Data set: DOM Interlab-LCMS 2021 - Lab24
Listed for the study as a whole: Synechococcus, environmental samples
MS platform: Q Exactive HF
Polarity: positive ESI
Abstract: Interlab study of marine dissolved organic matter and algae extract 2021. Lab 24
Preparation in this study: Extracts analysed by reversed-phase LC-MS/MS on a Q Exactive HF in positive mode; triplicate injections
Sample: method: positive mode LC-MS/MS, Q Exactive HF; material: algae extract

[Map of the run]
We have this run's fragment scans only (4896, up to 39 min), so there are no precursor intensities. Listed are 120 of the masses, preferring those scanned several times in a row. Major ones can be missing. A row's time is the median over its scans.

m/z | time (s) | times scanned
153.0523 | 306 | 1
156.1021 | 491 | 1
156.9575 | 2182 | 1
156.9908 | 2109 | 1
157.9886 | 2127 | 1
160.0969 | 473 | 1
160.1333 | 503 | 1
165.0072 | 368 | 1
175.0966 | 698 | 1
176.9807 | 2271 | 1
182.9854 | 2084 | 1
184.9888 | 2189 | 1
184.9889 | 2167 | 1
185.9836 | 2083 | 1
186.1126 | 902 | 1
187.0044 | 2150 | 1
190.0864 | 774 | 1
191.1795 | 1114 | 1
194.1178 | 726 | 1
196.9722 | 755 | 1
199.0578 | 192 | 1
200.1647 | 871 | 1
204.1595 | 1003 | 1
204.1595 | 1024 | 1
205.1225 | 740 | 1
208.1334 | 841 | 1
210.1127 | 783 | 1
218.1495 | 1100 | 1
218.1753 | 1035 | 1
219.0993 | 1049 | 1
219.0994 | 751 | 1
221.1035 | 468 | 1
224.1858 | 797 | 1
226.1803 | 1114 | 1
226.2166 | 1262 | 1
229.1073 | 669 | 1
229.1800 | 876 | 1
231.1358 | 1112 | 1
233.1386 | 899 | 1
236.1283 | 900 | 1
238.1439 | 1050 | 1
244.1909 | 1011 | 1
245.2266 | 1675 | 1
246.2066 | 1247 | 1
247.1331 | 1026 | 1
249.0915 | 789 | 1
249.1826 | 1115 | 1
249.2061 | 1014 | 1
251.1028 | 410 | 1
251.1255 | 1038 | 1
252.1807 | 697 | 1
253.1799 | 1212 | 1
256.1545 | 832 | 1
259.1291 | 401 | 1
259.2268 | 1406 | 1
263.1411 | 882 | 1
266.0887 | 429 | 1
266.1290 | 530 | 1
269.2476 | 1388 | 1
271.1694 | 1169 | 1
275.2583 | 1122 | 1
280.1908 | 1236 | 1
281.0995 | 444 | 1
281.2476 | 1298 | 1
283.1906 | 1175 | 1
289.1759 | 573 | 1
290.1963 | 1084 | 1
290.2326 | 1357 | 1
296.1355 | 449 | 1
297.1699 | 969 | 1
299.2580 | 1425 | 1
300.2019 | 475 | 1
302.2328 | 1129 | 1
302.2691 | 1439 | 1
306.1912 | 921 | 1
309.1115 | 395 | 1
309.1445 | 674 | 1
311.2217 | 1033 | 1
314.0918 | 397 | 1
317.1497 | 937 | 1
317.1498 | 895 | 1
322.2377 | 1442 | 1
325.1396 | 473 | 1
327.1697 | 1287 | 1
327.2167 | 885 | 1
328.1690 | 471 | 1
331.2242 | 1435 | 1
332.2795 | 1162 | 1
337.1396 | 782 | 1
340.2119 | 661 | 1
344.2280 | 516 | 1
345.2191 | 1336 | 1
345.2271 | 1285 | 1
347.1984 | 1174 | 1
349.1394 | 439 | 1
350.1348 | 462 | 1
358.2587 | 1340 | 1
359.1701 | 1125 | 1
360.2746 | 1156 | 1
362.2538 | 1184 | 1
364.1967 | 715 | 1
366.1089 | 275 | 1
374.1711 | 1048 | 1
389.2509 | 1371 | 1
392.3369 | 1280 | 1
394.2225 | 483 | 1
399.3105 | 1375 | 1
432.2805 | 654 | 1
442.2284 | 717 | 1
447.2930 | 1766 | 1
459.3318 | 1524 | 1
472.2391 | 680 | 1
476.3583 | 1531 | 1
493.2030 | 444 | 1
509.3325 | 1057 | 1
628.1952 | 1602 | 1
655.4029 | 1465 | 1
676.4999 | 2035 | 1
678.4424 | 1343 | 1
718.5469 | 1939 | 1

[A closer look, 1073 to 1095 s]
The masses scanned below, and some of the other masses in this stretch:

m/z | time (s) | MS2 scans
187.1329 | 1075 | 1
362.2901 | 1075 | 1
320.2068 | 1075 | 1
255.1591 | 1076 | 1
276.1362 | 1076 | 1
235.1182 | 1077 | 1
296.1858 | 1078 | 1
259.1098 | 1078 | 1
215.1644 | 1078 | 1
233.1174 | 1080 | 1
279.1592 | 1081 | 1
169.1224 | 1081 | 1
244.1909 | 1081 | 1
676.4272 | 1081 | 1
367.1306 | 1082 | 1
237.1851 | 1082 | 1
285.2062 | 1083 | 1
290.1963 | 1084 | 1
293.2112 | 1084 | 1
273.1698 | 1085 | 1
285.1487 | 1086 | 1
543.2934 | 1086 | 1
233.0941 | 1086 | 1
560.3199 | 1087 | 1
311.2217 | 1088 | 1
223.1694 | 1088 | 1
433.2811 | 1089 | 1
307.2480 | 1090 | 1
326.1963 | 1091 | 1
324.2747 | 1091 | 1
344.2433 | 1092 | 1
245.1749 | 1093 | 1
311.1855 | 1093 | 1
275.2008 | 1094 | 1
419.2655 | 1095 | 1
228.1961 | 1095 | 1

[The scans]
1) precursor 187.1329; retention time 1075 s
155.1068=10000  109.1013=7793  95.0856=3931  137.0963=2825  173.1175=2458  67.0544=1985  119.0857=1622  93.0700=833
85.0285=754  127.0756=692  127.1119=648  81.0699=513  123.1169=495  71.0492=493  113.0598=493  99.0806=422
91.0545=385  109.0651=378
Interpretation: Ion formula C10H19O3+; adduct and structure open.

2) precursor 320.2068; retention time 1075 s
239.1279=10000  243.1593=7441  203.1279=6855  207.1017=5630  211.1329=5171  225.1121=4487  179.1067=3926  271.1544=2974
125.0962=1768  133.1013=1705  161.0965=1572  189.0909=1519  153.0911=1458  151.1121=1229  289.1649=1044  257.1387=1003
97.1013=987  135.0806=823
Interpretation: C15H30NO6+; most likely C15H26O6 as [M+NH4]+. No structure assigned.

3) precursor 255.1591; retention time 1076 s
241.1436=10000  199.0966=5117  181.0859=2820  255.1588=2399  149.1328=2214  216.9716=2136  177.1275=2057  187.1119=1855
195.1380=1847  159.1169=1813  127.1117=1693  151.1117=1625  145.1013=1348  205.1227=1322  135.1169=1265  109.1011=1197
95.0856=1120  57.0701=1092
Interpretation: Ion formula C14H23O4+; adduct and structure open.

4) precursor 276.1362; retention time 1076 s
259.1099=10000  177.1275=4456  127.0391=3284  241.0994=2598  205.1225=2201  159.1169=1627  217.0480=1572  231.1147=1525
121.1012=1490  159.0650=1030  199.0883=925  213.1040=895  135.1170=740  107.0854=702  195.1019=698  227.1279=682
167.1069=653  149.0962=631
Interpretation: Losses from the precursor: NH3 to 259.1099, H2O + NH3 to 241.0994, CH3NO to 231.1147. Fragments with one fitting formula: 167.1069 C10H15O2+, 159.1169 C12H15+, 135.1170 C10H15+, 127.0391 C6H7O3+, 107.0854 C8H11+. Candidate ion formulas, none certain: C12H23NO4P+ 0.83; C17H19NNaO+ 0.08. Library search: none.

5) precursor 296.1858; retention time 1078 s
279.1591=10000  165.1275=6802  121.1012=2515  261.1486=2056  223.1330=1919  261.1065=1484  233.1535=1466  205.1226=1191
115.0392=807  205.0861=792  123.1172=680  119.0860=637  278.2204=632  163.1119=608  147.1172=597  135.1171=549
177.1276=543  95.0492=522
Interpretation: Ion formula C16H26NO4+; adduct and structure open.

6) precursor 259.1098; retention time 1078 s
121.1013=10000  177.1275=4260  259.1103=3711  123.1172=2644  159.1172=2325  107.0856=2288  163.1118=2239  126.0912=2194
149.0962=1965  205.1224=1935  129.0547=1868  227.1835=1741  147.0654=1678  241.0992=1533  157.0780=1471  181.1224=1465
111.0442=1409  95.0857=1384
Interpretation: Losses from the precursor: H2O to 241.0992. Best ion formula, uncertain: C13H20ClO3+.

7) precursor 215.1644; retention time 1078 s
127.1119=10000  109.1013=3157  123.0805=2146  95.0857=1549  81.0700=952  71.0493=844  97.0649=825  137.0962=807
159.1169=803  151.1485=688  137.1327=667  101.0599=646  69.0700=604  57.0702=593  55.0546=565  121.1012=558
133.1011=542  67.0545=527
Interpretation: C12H23O3+; most likely C12H22O3 as [M+H]+. No structure assigned.

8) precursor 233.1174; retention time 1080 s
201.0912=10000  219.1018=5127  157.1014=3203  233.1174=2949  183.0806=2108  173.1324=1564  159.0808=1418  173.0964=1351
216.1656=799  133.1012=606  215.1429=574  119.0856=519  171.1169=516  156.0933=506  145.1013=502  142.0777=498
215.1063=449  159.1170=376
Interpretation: Ion formula C14H17O3+; adduct and structure open.

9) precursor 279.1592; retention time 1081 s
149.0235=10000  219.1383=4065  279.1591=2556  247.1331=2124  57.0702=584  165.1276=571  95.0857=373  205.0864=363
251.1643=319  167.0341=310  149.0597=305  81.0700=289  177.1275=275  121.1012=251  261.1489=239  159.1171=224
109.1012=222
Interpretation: Ion formula C16H23O4+; adduct and structure open. Likely class: Benzene and substituted derivatives.

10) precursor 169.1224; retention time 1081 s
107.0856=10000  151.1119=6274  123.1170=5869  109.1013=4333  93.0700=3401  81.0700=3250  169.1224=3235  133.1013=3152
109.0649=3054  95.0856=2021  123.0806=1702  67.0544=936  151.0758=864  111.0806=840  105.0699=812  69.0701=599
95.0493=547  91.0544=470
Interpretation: Ion formula C10H17O2+; adduct and structure open.

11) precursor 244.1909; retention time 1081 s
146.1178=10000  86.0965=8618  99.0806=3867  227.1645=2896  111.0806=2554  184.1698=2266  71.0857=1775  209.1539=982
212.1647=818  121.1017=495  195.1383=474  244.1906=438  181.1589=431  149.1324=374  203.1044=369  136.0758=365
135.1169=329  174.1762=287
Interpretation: Ion formula C13H26NO3+; adduct and structure open.

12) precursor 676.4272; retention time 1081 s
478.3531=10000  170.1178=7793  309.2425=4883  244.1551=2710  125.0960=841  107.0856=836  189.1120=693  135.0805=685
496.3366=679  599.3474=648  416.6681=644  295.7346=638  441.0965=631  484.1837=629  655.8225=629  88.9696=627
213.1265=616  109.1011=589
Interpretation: Best ion formula, uncertain: C34H62NO12+.

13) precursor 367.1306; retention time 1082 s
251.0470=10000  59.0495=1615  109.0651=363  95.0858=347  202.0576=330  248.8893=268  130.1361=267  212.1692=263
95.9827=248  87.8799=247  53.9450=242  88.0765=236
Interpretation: C18H24O6P+; most likely C18H23O6P as [M+H]+. No structure assigned.

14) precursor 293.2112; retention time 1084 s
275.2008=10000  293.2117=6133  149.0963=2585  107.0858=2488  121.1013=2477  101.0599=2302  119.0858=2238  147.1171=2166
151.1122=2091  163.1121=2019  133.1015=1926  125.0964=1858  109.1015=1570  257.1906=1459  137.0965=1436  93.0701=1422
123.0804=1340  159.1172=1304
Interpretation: Ion formula C18H29O3+; adduct and structure open.

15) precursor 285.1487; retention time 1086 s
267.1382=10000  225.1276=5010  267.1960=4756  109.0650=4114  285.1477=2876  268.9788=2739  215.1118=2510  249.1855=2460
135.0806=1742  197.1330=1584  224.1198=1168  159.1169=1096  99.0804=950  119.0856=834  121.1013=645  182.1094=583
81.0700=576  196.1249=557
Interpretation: Ion formula C18H21O3+; adduct and structure open.

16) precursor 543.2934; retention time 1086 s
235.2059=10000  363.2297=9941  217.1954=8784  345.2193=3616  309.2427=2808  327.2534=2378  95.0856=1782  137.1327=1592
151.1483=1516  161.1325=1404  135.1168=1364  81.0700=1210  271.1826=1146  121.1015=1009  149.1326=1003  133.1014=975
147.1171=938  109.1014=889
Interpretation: Losses from the precursor: C6H12O6 to 363.2297. Fragments with one fitting formula: 161.1325 C12H17+, 151.1483 C11H19+, 137.1327 C10H17+, 135.1168 C10H15+, 95.0856 C7H11+. Candidate ion formulas, none certain: C24H48O11P+ 0.87; C29H44NaO8+ 0.09. Top candidate: [M+H]+ of C24H47O11P. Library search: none.

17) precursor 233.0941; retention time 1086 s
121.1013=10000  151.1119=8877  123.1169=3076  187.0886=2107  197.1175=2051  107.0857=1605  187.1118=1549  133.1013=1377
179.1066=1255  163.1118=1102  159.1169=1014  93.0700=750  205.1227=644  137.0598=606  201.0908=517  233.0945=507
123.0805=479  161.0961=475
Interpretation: Losses from the precursor: HCl to 197.1175, CH2O2 to 187.0886. Fragments with one fitting formula: 151.1119 C10H15O+, 133.1013 C10H13+, 123.1169 C9H15+, 107.0857 C8H11+, 93.0700 C7H9+. Candidate ion formulas, none certain: C11H18ClO3+ 0.22; C10H18O4P+ 0.15. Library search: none.

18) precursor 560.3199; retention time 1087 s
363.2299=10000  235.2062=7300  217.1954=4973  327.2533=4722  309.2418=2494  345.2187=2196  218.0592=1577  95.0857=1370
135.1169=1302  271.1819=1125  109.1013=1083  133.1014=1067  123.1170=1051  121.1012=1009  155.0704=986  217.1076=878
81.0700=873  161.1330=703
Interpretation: Fragments with one fitting formula: 135.1169 C10H15+, 133.1014 C10H13+, 123.1170 C9H15+, 109.1013 C8H13+, 95.0857 C7H11+. Formula: undetermined. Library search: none.

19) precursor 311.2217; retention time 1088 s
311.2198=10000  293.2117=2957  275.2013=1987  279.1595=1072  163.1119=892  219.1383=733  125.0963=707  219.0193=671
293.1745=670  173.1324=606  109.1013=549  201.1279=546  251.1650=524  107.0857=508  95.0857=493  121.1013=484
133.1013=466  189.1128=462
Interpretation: Losses from the precursor: H2O to 293.2117, 2 H2O to 275.2013. Fragments with one fitting formula: 163.1119 C11H15O+, 125.0963 C8H13O+, 109.1013 C8H13+, 107.0857 C8H11+, 95.0857 C7H11+. Formula: undetermined. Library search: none.

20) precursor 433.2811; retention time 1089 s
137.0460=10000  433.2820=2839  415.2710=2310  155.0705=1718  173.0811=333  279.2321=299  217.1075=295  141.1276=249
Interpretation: Best ion formula, uncertain: C23H37N4O4+.

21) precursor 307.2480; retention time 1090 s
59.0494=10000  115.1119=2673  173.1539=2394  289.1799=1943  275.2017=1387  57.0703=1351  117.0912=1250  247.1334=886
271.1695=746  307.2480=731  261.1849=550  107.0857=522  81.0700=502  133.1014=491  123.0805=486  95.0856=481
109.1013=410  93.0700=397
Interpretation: C16H35O5+; most likely C16H34O5 as [M+H]+. No structure assigned. Likely class: Organooxygen compounds.
Chance of each structure for C16H34O5 [M+H]+: 3-[3-[3-(3-butoxypropoxy)propoxy]propoxy]propan-1-ol, CCCCOCCCOCCCOCCCOCCCO, p=0.22; CCCCOCC(C)OCC(C)OCC(C)OCC(C)O, p=0.13; other, p=0.65

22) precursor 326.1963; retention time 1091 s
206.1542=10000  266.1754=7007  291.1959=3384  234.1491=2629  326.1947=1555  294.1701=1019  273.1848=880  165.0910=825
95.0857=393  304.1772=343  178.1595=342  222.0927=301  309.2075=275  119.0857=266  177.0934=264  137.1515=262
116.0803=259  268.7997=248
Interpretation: Losses from the precursor: CH4O to 294.1701, C2H4O2 to 266.1754. C17H28NO5+; most likely C17H27NO5 as [M+H]+. No structure assigned.

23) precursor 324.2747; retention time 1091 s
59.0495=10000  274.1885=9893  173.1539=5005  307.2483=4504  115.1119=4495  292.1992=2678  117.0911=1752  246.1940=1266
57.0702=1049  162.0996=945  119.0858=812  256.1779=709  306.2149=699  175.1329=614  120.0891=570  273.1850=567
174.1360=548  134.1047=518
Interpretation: Comes out with scan 21, and the two masses fit one molecule, C16H34O5, as [M+H]+ there and [M+NH4]+ here. That would make the ion C16H38NO5+.
Chance of each structure for C16H34O5 [M+NH4]+: 3-[3-[3-(3-butoxypropoxy)propoxy]propoxy]propan-1-ol, CCCCOCCCOCCCOCCCOCCCO, p=0.27; CCCCOCC(C)OCC(C)OCC(C)OCC(C)O, p=0.21; 2-[2-[2-(2-butoxypropoxy)propoxy]propoxy]propan-1-ol, CCCCOC(C)COC(C)COC(C)COC(C)CO, p=0.03; other, p=0.49

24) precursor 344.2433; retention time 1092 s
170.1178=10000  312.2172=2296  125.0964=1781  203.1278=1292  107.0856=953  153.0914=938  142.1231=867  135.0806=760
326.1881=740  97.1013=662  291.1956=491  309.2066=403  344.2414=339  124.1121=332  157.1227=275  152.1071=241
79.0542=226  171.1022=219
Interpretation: Ion formula C18H34NO5+; adduct and structure open.

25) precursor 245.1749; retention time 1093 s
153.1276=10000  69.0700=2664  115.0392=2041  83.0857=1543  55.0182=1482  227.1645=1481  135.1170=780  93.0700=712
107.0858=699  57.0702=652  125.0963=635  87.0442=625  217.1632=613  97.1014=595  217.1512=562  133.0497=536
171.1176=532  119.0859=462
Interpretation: Losses from the precursor: H2O to 227.1645. A weak lead: MG 10:1, C13H24O4, [M+H]+.

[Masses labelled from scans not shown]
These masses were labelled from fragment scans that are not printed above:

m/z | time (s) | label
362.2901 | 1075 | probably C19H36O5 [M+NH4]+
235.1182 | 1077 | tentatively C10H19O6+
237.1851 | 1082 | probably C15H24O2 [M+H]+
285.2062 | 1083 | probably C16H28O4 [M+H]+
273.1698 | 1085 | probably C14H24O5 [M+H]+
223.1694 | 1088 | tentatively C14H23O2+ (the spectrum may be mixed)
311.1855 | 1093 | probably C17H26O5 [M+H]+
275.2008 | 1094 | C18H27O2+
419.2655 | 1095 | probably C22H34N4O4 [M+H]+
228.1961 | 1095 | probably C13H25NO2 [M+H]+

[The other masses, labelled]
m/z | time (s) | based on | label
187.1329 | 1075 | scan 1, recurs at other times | C10H19O3+ (perhaps background, or a peak's tail)
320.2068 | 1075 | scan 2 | probably C15H26O6 [M+NH4]+
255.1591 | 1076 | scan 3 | C14H23O4+
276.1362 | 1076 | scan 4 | unknown
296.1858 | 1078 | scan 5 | C16H26NO4+
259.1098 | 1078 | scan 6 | tentatively C13H20ClO3+
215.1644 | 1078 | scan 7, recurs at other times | probably C12H22O3 [M+H]+ (perhaps background, or a peak's tail)
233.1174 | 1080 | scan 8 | C14H17O3+
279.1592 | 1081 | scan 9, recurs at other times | C16H23O4+ (perhaps background, or a peak's tail)
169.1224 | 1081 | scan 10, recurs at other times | C10H17O2+ (perhaps background, or a peak's tail)
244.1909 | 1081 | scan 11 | C13H26NO3+
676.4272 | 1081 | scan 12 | tentatively C34H62NO12+
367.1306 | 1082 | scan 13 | probably C18H23O6P [M+H]+
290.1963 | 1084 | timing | probably [M+NH4]+ of the molecule that gives 273.1698 (C14H24O5)
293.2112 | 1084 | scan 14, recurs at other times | C18H29O3+ (perhaps background, or a peak's tail)
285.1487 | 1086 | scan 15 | C18H21O3+
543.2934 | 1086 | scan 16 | unknown
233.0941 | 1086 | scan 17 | unknown
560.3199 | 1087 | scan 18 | unknown
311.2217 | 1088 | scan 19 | unknown
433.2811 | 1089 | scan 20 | tentatively C23H37N4O4+
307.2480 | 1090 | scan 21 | probably C16H34O5 [M+H]+
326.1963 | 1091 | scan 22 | probably C17H27NO5 [M+H]+
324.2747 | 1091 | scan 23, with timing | probably [M+NH4]+ of the molecule that gives 307.2480 (C16H34O5)
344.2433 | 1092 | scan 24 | C18H34NO5+
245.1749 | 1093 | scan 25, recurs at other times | tentatively MG 10:1, C13H24O4 [M+H]+ (perhaps background, or a peak's tail)

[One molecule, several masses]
- At 1085 s, 2 masses probably come from one molecule, C14H24O5: 273.1698 [M+H]+ and 290.1963 [M+NH4]+.
- At 1090 s, 2 masses probably come from one molecule, C16H34O5: 307.2480 [M+H]+ and 324.2747 [M+NH4]+.